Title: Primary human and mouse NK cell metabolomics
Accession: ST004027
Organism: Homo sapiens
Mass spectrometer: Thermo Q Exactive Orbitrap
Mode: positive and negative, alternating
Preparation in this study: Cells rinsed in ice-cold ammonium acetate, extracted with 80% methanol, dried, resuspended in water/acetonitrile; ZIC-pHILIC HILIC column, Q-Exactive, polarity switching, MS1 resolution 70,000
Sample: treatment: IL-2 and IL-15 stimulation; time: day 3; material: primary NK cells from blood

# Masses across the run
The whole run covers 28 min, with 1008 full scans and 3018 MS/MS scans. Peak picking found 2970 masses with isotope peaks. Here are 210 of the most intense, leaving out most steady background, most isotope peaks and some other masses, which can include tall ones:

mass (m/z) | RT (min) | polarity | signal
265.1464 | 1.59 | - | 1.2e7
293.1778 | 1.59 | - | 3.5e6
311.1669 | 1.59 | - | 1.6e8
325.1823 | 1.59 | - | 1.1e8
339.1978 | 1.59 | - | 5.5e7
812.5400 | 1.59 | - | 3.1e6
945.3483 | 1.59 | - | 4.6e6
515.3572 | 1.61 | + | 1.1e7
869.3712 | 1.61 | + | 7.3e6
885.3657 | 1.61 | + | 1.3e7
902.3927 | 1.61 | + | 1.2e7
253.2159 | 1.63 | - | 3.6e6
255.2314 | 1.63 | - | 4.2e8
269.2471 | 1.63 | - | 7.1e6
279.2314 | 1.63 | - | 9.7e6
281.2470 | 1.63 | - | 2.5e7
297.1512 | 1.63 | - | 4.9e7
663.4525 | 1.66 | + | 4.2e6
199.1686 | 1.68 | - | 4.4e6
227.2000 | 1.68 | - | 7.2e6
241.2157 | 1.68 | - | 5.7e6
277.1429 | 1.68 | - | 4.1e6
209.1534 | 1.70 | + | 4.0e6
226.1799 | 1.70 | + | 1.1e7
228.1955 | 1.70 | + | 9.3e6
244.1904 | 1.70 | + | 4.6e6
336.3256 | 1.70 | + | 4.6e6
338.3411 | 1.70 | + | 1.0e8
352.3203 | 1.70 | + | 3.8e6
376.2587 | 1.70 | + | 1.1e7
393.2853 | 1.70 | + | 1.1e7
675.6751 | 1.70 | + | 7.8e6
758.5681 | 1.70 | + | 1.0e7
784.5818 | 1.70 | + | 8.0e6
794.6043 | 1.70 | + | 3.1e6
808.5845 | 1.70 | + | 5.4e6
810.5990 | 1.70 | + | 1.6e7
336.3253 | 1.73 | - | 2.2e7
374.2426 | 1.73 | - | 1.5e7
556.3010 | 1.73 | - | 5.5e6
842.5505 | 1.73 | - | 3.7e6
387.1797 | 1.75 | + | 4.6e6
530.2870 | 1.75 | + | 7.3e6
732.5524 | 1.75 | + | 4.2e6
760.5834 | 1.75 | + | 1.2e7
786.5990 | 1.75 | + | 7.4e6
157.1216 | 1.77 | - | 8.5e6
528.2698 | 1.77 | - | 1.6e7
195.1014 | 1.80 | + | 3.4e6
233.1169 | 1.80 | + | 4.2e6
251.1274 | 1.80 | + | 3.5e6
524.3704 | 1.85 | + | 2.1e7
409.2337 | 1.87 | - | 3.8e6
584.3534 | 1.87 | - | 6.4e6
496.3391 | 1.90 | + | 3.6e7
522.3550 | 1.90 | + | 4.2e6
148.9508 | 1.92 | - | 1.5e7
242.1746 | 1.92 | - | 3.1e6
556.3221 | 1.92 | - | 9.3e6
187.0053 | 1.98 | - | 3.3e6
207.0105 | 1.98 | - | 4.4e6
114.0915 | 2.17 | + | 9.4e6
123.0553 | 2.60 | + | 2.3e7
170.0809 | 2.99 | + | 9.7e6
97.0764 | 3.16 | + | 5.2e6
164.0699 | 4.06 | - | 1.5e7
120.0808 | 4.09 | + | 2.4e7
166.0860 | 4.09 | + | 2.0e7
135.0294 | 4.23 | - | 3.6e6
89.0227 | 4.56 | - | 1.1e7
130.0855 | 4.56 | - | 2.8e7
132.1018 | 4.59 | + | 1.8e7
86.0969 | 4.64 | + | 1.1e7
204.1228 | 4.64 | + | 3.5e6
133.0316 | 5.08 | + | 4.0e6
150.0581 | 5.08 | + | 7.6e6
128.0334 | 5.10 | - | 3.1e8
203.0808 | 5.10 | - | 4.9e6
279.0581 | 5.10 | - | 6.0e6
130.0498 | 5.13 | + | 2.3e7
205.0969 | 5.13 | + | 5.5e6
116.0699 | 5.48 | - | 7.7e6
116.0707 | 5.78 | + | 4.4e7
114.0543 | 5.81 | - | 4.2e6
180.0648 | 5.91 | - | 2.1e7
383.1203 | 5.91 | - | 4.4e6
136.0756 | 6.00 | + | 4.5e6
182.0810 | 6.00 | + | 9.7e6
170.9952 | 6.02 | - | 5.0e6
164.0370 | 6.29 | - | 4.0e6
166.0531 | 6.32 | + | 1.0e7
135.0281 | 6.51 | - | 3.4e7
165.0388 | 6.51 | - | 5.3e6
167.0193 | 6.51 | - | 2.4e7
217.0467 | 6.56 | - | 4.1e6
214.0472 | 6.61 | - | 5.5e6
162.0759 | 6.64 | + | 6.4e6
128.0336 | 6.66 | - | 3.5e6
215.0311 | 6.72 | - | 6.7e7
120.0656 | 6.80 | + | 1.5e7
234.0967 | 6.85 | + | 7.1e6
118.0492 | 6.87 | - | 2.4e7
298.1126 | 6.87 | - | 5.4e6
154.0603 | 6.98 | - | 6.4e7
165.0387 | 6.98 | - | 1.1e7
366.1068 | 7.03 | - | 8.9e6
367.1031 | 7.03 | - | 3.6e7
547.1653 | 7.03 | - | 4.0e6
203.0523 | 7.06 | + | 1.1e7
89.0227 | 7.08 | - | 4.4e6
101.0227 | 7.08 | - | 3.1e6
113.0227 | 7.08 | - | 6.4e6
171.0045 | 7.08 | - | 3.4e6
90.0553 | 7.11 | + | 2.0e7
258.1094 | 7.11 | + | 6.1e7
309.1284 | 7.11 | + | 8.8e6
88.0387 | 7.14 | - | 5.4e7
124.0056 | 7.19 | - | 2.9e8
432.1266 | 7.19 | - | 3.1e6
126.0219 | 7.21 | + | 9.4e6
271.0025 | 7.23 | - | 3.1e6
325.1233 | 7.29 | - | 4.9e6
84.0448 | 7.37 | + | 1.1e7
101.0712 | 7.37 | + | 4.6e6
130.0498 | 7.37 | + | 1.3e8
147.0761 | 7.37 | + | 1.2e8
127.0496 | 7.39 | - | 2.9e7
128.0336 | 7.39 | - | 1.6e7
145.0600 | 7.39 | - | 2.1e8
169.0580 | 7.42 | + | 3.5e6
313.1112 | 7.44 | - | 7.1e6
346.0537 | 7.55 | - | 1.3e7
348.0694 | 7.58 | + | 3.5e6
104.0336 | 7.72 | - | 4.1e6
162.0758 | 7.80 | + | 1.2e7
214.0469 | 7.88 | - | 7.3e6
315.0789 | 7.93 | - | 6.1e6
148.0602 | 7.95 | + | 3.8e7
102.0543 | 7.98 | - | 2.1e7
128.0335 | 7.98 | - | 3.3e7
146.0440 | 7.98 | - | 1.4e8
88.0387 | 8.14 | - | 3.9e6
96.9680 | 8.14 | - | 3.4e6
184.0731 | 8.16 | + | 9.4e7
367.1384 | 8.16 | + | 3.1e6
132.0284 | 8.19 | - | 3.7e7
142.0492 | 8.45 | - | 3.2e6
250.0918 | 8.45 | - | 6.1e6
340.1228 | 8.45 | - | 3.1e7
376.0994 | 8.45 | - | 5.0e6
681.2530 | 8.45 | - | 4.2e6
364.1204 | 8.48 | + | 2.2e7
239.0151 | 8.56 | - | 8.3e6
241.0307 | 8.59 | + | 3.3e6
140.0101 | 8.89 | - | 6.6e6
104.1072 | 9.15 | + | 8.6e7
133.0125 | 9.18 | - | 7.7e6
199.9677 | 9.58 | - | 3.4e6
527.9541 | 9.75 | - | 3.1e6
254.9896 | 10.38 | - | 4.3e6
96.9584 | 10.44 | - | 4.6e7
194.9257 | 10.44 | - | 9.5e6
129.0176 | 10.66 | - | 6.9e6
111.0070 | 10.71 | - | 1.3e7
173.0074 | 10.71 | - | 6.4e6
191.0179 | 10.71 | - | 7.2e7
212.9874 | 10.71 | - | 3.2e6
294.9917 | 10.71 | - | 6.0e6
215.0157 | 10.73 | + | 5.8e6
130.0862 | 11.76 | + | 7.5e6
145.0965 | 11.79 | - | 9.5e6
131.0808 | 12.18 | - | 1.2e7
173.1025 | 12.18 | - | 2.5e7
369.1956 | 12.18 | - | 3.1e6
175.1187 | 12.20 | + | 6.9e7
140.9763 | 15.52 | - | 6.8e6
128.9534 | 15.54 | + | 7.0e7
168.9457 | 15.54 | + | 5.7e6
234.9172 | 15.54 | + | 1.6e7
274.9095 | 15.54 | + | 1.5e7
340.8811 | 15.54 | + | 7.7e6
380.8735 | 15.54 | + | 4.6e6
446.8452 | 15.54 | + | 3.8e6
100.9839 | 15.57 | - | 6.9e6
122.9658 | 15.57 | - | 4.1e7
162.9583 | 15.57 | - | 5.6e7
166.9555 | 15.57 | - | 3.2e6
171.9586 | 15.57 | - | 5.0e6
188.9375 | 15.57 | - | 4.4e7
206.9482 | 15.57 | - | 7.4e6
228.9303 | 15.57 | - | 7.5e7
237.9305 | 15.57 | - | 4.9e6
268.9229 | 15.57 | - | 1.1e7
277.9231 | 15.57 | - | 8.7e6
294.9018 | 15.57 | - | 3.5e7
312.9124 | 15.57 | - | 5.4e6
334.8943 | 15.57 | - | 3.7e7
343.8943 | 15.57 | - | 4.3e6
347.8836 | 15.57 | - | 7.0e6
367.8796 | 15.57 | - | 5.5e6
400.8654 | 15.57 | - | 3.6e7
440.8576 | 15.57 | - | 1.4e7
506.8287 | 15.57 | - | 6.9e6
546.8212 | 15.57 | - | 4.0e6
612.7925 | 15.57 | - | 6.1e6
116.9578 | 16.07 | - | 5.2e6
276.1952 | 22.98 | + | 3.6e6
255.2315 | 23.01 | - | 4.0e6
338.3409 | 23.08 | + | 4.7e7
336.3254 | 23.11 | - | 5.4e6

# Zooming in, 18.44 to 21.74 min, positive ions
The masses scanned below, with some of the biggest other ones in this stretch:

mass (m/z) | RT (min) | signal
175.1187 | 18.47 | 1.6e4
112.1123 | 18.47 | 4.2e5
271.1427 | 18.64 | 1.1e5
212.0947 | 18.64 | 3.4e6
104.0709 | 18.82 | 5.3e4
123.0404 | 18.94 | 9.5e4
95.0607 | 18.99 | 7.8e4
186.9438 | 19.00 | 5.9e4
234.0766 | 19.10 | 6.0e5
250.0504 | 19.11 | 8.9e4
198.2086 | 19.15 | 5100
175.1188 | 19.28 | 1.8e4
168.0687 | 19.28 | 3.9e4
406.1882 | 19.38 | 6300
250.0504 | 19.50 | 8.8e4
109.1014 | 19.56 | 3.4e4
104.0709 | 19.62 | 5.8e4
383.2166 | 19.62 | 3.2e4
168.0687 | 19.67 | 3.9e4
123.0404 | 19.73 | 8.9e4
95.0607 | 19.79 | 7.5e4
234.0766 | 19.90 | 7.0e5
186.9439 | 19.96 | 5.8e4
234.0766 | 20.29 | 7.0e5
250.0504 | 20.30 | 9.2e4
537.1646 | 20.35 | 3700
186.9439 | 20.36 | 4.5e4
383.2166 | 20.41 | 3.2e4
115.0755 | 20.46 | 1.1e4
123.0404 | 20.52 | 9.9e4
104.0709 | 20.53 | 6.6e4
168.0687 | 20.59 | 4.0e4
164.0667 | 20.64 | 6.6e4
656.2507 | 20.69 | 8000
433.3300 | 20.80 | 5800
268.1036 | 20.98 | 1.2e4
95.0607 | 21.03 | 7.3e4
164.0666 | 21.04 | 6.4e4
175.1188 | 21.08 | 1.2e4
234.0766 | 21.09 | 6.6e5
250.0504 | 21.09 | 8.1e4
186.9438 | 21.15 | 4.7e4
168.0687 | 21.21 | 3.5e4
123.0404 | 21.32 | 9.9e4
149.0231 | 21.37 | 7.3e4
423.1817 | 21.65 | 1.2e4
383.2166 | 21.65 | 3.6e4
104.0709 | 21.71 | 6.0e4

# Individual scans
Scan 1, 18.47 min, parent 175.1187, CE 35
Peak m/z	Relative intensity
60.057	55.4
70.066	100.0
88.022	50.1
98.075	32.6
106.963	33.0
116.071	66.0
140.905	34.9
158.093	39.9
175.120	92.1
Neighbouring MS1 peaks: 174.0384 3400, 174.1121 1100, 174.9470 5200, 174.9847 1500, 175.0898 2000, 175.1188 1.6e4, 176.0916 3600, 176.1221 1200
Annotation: Tentatively Arginine, NC(N)=NCCCC(N)C(=O)O or a related isomer (C6H14N4O2, [M+H]+). Class: Carboxylic acids and derivatives.
Candidates for C6H14N4O2 [M+H]+, with the chance of each: Arginine, NC(N)=NCCCC(N)C(=O)O 0.33; something else 0.67
Peak formulas, by exact mass: 70.066: C4H8N+; 116.071: C5H10NO2+; 158.093: C6H12N3O2+; 175.120: precursor

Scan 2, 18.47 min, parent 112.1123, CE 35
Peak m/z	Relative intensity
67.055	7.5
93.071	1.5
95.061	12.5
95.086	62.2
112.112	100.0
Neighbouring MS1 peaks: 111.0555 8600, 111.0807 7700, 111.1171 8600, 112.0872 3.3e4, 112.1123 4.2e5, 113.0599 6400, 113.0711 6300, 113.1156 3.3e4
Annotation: Composition C7H14N+; not identified further.
Peak formulas, by exact mass: 67.055: C5H7+; 95.086: C7H11+; 112.112: precursor

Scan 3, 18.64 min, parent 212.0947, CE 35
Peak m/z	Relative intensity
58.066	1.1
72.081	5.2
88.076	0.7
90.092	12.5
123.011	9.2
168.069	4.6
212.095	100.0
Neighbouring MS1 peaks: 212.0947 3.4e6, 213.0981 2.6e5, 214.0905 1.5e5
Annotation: Composition C7H18NO4S+; not identified further. Class: Organic sulfonic acids and derivatives.
Peak formulas, by exact mass: 58.066: C3H8N+; 72.081: C4H10N+; 88.076: C4H10NO+; 90.092: C4H12NO+; 123.011: C3H7O3S+; 168.069: C5H14NO3S+; 212.095: precursor

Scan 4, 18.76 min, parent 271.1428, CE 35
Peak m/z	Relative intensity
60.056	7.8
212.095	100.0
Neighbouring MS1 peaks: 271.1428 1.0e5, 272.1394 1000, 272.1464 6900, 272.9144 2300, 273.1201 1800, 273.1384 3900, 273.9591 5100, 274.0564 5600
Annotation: Formula only (level 4): C16H18N2O2, [M+H]+.

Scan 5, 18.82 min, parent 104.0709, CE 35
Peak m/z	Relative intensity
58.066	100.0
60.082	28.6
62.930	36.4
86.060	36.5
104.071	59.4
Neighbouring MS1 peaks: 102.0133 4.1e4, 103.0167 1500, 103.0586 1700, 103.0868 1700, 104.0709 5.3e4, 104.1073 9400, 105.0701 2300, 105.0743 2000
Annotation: C4H10NO2+; most likely C4H9NO2 as [M+H]+. No structure assigned.
Peak formulas, by exact mass: 58.066: C3H8N+; 60.082: C3H10N+; 86.060: C4H8NO+; 104.071: precursor

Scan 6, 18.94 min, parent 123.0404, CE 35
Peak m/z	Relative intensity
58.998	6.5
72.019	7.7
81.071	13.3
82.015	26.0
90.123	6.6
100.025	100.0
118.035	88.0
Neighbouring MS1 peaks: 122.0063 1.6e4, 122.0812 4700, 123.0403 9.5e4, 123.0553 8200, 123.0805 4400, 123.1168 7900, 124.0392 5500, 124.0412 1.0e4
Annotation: Reads as magnesium adduct ion (MgC4H7N2O+).

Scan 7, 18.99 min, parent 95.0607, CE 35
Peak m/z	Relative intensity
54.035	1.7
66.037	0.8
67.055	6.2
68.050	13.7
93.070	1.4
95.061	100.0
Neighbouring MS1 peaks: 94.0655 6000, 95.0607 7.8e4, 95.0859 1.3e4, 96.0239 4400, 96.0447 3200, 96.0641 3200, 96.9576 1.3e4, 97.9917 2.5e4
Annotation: C5H7N2+; most likely C5H6N2 as [M+H]+. No structure assigned.
Candidates for C5H6N2 [M+H]+, with the chance of each: 2-methylpyrazine, Cc1cnccn1 0.09; 1-Vinylimidazole, C=Cn1ccnc1 0.07; something else 0.84
Peak formulas, by exact mass: 54.035: C3H4N+; 68.050: C4H6N+; 95.061: precursor

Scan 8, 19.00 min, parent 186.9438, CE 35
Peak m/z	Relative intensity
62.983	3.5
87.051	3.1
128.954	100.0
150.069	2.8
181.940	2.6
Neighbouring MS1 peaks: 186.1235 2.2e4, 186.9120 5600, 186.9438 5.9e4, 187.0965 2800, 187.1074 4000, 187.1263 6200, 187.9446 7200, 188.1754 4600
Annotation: Reads as inorganic or metal-containing ion.

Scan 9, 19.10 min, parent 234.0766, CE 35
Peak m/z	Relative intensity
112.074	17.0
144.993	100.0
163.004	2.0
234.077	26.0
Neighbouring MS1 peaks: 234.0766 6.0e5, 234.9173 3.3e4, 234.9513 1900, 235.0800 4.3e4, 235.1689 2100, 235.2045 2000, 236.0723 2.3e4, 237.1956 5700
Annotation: C7H17NNaO4S+; most likely C7H17NO4S as [M+Na]+. No structure assigned. Class: Organic sulfonic acids and derivatives.
Candidates for C7H17NO4S [M+Na]+, with the chance of each: C[N+](C)(CCO)CCCS(=O)(=O)[O-] 0.33; something else 0.67
Peak formulas, by exact mass: 112.074: C4H11NNaO+; 144.993: C3H6NaO3S+; 234.077: precursor

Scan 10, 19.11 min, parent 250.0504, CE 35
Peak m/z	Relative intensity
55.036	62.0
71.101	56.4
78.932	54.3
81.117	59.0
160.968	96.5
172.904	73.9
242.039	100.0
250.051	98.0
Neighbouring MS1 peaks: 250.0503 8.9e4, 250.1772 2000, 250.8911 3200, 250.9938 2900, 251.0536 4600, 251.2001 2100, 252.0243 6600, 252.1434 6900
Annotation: Composition C7H17KNO4S+; not identified further. Another ion of the same compound would help confirm this. Some main peaks are unassigned, so the spectrum may be mixed.

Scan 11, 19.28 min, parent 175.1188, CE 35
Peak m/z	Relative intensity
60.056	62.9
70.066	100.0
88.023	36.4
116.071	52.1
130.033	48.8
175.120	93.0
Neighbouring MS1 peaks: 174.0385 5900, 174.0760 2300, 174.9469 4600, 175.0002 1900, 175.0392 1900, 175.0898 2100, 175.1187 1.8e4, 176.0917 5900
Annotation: Tentatively Arginine, NC(N)=NCCCC(N)C(=O)O or a related isomer (C6H14N4O2, [M+H]+). Class: Carboxylic acids and derivatives.
Candidates for C6H14N4O2 [M+H]+, with the chance of each: Arginine, NC(N)=NCCCC(N)C(=O)O 0.34; something else 0.66
Peak formulas, by exact mass: 70.066: C4H8N+; 116.071: C5H10NO2+; 175.120: precursor

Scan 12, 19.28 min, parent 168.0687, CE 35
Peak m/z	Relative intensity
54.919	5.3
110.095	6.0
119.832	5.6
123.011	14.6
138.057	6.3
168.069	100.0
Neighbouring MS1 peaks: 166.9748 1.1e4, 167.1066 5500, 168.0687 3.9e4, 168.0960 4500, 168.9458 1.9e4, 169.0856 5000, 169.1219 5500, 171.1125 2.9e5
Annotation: Tentative composition C5H14NO3S+. Possibly formed in the source.

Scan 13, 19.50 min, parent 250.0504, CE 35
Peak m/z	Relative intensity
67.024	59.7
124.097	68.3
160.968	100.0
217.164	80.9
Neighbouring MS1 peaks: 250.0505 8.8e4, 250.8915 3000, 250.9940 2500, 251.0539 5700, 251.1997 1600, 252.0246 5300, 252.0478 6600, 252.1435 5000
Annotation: Composition C7H17KNO4S+; not identified further. Another ion of the same compound would help confirm this. Some main peaks are unassigned, so the spectrum may be mixed.

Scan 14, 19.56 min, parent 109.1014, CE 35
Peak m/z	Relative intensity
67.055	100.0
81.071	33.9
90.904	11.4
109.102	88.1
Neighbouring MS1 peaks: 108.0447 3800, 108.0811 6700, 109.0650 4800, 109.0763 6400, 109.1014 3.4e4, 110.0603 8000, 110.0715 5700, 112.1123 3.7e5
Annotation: C8H13+; most likely C8H14O as [M+H-H2O]+. No structure assigned. This scan alone may not settle the call.
Candidates for C8H14O [M+H-H2O]+, with the chance of each: Cyclooctanone, O=C1CCCCCCC1 0.09; something else 0.91
Peak formulas, by exact mass: 67.055: C5H7+; 81.071: C6H9+; 109.102: precursor

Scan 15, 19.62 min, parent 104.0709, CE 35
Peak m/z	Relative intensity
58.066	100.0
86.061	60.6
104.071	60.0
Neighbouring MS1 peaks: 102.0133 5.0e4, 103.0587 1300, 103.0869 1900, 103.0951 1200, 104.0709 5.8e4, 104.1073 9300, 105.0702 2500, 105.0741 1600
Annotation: Tentatively 3-aminoisobutanoic acid, CC(CN)C(=O)O or a related isomer (C4H9NO2, [M+H]+).
Candidates for C4H9NO2 [M+H]+, with the chance of each: 3-aminoisobutanoic acid, CC(CN)C(=O)O 0.35; something else 0.65
Peak formulas, by exact mass: 58.066: C3H8N+; 86.061: C4H8NO+; 104.071: precursor

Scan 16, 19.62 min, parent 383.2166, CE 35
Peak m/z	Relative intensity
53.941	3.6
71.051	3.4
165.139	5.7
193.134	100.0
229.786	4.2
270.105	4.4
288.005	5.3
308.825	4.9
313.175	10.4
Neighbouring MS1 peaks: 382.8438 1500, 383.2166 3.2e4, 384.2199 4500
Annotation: By mass alone: 165.139 C10H17N2+. Ranked ion formulas (unconfirmed): C19H31N2O6+ 0.32.

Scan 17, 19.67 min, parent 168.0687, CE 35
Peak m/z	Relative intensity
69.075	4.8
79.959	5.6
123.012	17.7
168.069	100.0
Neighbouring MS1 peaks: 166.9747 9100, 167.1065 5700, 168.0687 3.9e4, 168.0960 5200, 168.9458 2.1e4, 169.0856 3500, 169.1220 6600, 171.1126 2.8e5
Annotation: Tentative composition C5H14NO3S+. Class: Organic sulfonic acids and derivatives.
Peak formulas, by exact mass: 123.012: C3H7O3S+; 168.069: precursor

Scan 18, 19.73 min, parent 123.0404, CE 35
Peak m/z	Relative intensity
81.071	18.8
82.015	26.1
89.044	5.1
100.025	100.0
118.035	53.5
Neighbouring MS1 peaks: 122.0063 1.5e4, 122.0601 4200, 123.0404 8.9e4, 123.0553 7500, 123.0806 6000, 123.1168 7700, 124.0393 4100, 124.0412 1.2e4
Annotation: Reads as magnesium adduct ion (MgC4H7N2O+).

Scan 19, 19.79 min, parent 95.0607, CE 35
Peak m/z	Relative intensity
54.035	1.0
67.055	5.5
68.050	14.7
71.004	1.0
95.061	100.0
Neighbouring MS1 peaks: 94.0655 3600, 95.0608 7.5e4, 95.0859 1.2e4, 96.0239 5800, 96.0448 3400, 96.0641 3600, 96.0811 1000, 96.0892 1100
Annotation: C5H7N2+; most likely C5H6N2 as [M+H]+. No structure assigned.
Candidates for C5H6N2 [M+H]+, with the chance of each: 2-methylpyrazine, Cc1cnccn1 0.09; 1-Vinylimidazole, C=Cn1ccnc1 0.07; something else 0.84
Peak formulas, by exact mass: 54.035: C3H4N+; 68.050: C4H6N+; 95.061: precursor

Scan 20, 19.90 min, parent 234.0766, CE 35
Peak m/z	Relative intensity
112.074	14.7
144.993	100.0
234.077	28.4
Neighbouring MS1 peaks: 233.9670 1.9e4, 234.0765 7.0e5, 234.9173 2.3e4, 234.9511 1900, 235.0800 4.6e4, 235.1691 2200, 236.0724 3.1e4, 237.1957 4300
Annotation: C7H17NNaO4S+; most likely C7H17NO4S as [M+Na]+. No structure assigned. Class: Organic sulfonic acids and derivatives.
Candidates for C7H17NO4S [M+Na]+, with the chance of each: C[N+](C)(CCO)CCCS(=O)(=O)[O-] 0.33; something else 0.67
Peak formulas, by exact mass: 112.074: C4H11NNaO+; 144.993: C3H6NaO3S+; 234.077: precursor

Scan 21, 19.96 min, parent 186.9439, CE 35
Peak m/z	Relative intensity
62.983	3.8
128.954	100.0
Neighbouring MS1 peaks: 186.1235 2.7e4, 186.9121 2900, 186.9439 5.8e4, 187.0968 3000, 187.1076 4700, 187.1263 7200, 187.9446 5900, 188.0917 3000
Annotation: Reads as inorganic or metal-containing ion.

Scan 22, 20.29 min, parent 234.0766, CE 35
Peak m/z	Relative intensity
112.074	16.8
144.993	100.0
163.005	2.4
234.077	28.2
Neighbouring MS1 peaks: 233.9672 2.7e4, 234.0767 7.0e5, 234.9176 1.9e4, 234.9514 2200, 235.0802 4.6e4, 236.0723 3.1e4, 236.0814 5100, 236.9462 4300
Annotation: C7H17NNaO4S+; most likely C7H17NO4S as [M+Na]+. No structure assigned. Class: Organic sulfonic acids and derivatives.
Candidates for C7H17NO4S [M+Na]+, with the chance of each: C[N+](C)(CCO)CCCS(=O)(=O)[O-] 0.33; something else 0.67
Peak formulas, by exact mass: 112.074: C4H11NNaO+; 144.993: C3H6NaO3S+; 234.077: precursor

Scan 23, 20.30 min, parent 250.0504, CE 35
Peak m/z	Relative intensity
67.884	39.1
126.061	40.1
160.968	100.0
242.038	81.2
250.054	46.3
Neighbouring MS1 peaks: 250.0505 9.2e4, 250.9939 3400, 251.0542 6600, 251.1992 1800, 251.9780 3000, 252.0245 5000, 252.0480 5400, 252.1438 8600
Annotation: Composition C7H17KNO4S+; not identified further. Another ion of the same compound would help confirm this. Some main peaks are unassigned, so the spectrum may be mixed.

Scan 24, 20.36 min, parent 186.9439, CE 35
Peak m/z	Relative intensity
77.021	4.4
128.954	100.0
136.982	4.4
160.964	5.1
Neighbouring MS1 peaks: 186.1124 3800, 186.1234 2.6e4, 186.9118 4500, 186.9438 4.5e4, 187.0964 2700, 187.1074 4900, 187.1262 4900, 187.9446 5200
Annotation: Reads as inorganic or metal-containing ion.

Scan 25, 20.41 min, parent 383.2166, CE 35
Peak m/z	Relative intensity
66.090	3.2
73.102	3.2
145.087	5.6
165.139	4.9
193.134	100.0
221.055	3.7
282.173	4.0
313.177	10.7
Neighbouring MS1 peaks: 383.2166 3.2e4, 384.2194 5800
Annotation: Ranked ion formulas (unconfirmed): C19H31N2O6+ 0.57. If right, neutral C19H30N2O6, [M+H]+. If C19H31N2O6+: peaks explained: 313.177 C15H25N2O5+, 193.134 C11H17N2O+, 165.139 C10H17N2+, 145.087 C7H13O3+.

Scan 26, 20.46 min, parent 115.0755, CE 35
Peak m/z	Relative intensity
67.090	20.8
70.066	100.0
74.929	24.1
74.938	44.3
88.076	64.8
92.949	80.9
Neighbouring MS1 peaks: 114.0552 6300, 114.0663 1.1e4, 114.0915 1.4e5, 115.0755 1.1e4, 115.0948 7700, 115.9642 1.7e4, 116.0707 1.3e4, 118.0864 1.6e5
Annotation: By mass alone: 70.066 C4H8N+. Often a marker: 70.066 (proline immonium); isomers are possible. The spectrum may be mixed.

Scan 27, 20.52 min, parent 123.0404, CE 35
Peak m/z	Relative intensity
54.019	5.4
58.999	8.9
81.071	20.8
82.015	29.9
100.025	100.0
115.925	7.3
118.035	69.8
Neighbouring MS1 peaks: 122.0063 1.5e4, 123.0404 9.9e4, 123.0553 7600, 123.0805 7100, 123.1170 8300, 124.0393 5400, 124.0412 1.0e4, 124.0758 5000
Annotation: Reads as magnesium adduct ion (MgC4H7N2O+).

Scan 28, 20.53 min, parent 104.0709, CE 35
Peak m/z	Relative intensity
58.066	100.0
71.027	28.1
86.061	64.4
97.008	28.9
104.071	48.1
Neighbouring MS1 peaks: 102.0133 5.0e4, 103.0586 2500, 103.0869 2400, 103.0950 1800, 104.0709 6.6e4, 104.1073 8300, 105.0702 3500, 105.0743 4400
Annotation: C4H10NO2+; most likely C4H9NO2 as [M+H]+. No structure assigned.
Peak formulas, by exact mass: 58.066: C3H8N+; 86.061: C4H8NO+; 104.071: precursor

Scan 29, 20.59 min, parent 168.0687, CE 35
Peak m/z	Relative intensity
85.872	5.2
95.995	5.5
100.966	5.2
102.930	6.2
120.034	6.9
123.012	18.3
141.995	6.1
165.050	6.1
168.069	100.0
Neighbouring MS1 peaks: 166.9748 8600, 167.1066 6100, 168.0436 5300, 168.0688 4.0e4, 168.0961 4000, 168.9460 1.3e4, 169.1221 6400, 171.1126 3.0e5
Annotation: Tentative composition C5H14NO3S+. Possibly formed in the source.

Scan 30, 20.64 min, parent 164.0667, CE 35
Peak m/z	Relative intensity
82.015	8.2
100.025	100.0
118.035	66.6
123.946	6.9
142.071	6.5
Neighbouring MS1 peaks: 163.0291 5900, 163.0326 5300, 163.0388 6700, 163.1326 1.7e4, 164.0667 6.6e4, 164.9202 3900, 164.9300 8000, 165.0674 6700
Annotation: Reads as magnesium adduct ion (MgC6H10N3O+).

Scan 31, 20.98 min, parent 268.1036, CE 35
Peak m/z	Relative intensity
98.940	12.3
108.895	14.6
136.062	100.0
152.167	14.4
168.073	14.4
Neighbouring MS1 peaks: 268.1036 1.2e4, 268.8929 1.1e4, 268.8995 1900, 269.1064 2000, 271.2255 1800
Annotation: Composition C10H14N5O4+; not identified further.
Candidates for C10H13N5O4 [M+H]+, with the chance of each: Adenosine, Nc1ncnc2c1ncn2C1OC(CO)C(O)C1O 0.27; 2-(hydroxymethyl)-5-(2-imino-1H-purin-9-yl)oxolane-3,4-diol, N=c1nc2c(c[nH]1)ncn2C1OC(CO)C(O)C1O 0.03; something else 0.70
Peak formulas, by exact mass: 136.062: C5H6N5+

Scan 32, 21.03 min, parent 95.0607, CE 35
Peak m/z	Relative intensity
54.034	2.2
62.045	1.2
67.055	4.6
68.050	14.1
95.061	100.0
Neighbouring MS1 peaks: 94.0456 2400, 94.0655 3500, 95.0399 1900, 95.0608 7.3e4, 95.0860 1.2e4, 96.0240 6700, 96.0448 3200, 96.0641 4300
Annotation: C5H7N2+; most likely C5H6N2 as [M+H]+. No structure assigned.
Candidates for C5H6N2 [M+H]+, with the chance of each: 2-methylpyrazine, Cc1cnccn1 0.09; 1-Vinylimidazole, C=Cn1ccnc1 0.07; something else 0.84
Peak formulas, by exact mass: 54.034: C3H4N+; 68.050: C4H6N+; 95.061: precursor

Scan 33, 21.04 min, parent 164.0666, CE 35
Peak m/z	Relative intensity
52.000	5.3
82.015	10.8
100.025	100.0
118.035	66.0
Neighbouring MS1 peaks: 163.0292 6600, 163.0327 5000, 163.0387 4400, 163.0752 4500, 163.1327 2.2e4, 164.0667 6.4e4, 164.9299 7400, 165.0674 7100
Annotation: Reads as magnesium adduct ion (MgC6H10N3O+).

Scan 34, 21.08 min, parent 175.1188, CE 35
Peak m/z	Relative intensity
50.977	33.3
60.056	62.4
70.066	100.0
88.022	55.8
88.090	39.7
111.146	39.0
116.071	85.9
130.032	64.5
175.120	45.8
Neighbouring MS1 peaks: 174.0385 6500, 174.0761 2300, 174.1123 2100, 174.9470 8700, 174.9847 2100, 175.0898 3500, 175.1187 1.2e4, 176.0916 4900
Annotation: Likely Arginine, NC(N)=NCCCC(N)C(=O)O (C6H14N4O2, [M+H]+). Class: Carboxylic acids and derivatives. The spectrum may be mixed.
Candidates for C6H14N4O2 [M+H]+, with the chance of each: Arginine, NC(N)=NCCCC(N)C(=O)O 0.84; something else 0.16
Peak formulas, by exact mass: 70.066: C4H8N+; 116.071: C5H10NO2+ from *CCCC(N)C(=O)O; 175.120: precursor

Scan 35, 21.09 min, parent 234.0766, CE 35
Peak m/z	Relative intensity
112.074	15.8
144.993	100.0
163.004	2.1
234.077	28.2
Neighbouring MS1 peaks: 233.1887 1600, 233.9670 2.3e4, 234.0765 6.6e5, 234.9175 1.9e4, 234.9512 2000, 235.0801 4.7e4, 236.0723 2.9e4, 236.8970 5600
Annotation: C7H17NNaO4S+; most likely C7H17NO4S as [M+Na]+. No structure assigned. Class: Organic sulfonic acids and derivatives.
Candidates for C7H17NO4S [M+Na]+, with the chance of each: C[N+](C)(CCO)CCCS(=O)(=O)[O-] 0.33; something else 0.67
Peak formulas, by exact mass: 112.074: C4H11NNaO+; 144.993: C3H6NaO3S+; 234.077: precursor

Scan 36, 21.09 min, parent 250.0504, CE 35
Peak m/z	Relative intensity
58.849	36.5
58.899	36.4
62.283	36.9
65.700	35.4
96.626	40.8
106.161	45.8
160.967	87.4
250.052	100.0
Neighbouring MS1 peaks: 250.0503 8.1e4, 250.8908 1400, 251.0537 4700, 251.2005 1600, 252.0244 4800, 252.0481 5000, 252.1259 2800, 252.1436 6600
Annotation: Composition C7H17KNO4S+; not identified further. Another ion of the same compound would help confirm this. Some main peaks are unassigned, so the spectrum may be mixed.

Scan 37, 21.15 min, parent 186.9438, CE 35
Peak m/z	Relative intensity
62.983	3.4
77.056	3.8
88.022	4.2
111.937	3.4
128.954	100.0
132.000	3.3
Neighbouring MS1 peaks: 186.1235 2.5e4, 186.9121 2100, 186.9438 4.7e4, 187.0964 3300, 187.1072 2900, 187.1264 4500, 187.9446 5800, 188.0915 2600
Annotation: Reads as inorganic or metal-containing ion.

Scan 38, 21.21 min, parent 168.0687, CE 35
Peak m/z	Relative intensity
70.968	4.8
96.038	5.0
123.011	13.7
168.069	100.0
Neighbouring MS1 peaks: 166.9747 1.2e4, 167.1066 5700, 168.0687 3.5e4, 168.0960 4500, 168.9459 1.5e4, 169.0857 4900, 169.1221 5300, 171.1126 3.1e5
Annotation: Tentative composition C5H14NO3S+. Possibly formed in the source.
Peak formulas, by exact mass: 123.011: C3H7O3S+; 168.069: precursor

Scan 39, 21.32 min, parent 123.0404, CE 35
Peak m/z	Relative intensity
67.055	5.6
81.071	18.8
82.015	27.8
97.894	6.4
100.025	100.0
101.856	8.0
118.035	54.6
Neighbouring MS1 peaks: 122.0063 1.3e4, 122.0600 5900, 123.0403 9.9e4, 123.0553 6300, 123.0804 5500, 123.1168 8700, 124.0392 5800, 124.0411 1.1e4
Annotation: Reads as magnesium adduct ion (MgC4H7N2O+).

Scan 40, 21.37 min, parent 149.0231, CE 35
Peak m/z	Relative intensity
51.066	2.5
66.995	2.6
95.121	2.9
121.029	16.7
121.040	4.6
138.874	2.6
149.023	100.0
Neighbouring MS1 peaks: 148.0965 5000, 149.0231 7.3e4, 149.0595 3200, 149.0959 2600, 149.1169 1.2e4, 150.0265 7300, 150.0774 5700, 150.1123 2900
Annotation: Tentative composition C8H5O3+.
Peak formulas, by exact mass: 121.029: C7H5O2+; 149.023: precursor

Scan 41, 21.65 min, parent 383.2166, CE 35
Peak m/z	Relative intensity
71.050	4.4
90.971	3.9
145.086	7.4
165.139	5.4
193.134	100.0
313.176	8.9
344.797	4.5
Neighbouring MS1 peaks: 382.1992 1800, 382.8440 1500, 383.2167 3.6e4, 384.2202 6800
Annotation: Ranked ion formulas (unconfirmed): C19H31N2O6+ 0.55. If right, neutral C19H30N2O6, [M+H]+. If C19H31N2O6+: peaks explained: 313.176 C15H25N2O5+, 193.134 C11H17N2O+, 165.139 C10H17N2+, 145.086 C7H13O3+, 71.050 C4H7O+.

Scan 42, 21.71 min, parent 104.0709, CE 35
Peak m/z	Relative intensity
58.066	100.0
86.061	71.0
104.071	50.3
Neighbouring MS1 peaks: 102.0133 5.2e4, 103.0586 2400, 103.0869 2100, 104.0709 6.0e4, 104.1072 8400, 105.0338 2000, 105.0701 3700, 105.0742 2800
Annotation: Tentatively 3-aminoisobutanoic acid, CC(CN)C(=O)O or a related isomer (C4H9NO2, [M+H]+).
Candidates for C4H9NO2 [M+H]+, with the chance of each: 3-aminoisobutanoic acid, CC(CN)C(=O)O 0.35; something else 0.65
Peak formulas, by exact mass: 58.066: C3H8N+; 86.061: C4H8NO+; 104.071: precursor

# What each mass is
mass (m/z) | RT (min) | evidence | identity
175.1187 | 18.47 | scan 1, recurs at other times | tentatively Arginine or an isomer, C6H14N4O2 [M+H]+ (perhaps background, or a peak's tail)
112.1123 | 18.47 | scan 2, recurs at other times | C7H14N+ (perhaps background, or a peak's tail)
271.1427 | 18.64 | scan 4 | probably C16H18N2O2 [M+H]+
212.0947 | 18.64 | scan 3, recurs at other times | C7H18NO4S+ (perhaps background, or a peak's tail)
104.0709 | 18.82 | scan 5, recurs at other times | probably C4H9NO2 [M+H]+ (perhaps background, or a peak's tail)
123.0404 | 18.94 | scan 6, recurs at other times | probably a magnesium adduct ion (perhaps background, or a peak's tail)
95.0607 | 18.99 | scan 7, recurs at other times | probably C5H6N2 [M+H]+ (perhaps background, or a peak's tail)
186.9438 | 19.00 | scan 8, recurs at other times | probably an inorganic or metal-containing ion (perhaps background, or a peak's tail)
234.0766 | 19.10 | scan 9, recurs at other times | probably C7H17NO4S [M+Na]+ (perhaps background, or a peak's tail)
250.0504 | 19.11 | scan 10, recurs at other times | probably C7H17KNO4S+ (the spectrum may be mixed) (perhaps background, or a peak's tail)
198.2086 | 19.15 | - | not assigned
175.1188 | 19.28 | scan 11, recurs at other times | tentatively Arginine or an isomer, C6H14N4O2 [M+H]+ (perhaps background, or a peak's tail)
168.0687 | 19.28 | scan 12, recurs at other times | tentatively C5H14NO3S+ (perhaps background, or a peak's tail)
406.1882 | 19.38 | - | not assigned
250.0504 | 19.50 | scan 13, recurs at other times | probably C7H17KNO4S+ (the spectrum may be mixed) (perhaps background, or a peak's tail)
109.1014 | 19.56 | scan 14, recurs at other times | probably C8H14O [M+H-H2O]+ (perhaps background, or a peak's tail)
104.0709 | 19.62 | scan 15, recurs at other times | tentatively 3-aminoisobutanoic acid or an isomer, C4H9NO2 [M+H]+ (perhaps background, or a peak's tail)
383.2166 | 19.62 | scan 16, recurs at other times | not assigned (perhaps background, or a peak's tail)
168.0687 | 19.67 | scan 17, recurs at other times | tentatively C5H14NO3S+ (perhaps background, or a peak's tail)
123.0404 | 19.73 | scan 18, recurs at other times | probably a magnesium adduct ion (perhaps background, or a peak's tail)
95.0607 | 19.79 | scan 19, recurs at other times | probably C5H6N2 [M+H]+ (perhaps background, or a peak's tail)
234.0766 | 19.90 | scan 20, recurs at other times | probably C7H17NO4S [M+Na]+ (perhaps background, or a peak's tail)
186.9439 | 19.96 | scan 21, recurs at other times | probably an inorganic or metal-containing ion (perhaps background, or a peak's tail)
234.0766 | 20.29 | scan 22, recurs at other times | probably C7H17NO4S [M+Na]+ (perhaps background, or a peak's tail)
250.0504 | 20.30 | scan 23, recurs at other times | probably C7H17KNO4S+ (the spectrum may be mixed) (perhaps background, or a peak's tail)
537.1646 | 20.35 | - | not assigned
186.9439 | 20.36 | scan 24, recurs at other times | probably an inorganic or metal-containing ion (perhaps background, or a peak's tail)
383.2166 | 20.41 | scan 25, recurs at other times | not assigned (perhaps background, or a peak's tail)
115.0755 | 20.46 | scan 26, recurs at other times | not assigned (perhaps background, or a peak's tail)
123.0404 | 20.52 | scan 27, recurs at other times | probably a magnesium adduct ion (perhaps background, or a peak's tail)
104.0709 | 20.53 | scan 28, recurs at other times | probably C4H9NO2 [M+H]+ (perhaps background, or a peak's tail)
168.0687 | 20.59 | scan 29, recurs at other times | tentatively C5H14NO3S+ (perhaps background, or a peak's tail)
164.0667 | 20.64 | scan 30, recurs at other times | probably a magnesium adduct ion (perhaps background, or a peak's tail)
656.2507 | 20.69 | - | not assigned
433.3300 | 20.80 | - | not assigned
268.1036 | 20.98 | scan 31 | C10H14N5O4+
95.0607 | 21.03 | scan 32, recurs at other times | probably C5H6N2 [M+H]+ (perhaps background, or a peak's tail)
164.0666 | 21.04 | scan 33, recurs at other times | probably a magnesium adduct ion (perhaps background, or a peak's tail)
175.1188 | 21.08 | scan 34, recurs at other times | likely Arginine, C6H14N4O2 [M+H]+ (the spectrum may be mixed) (perhaps background, or a peak's tail)
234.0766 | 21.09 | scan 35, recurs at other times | probably C7H17NO4S [M+Na]+ (perhaps background, or a peak's tail)
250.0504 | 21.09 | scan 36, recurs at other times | probably C7H17KNO4S+ (the spectrum may be mixed) (perhaps background, or a peak's tail)
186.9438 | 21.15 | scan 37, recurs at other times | probably an inorganic or metal-containing ion (perhaps background, or a peak's tail)
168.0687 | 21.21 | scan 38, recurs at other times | tentatively C5H14NO3S+ (perhaps background, or a peak's tail)
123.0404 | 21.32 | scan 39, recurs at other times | probably a magnesium adduct ion (perhaps background, or a peak's tail)
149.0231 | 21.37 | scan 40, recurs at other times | tentatively C8H5O3+ (perhaps background, or a peak's tail)
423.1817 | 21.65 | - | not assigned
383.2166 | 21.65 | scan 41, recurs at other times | not assigned (perhaps background, or a peak's tail)
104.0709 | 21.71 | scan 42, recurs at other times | tentatively 3-aminoisobutanoic acid or an isomer, C4H9NO2 [M+H]+ (perhaps background, or a peak's tail)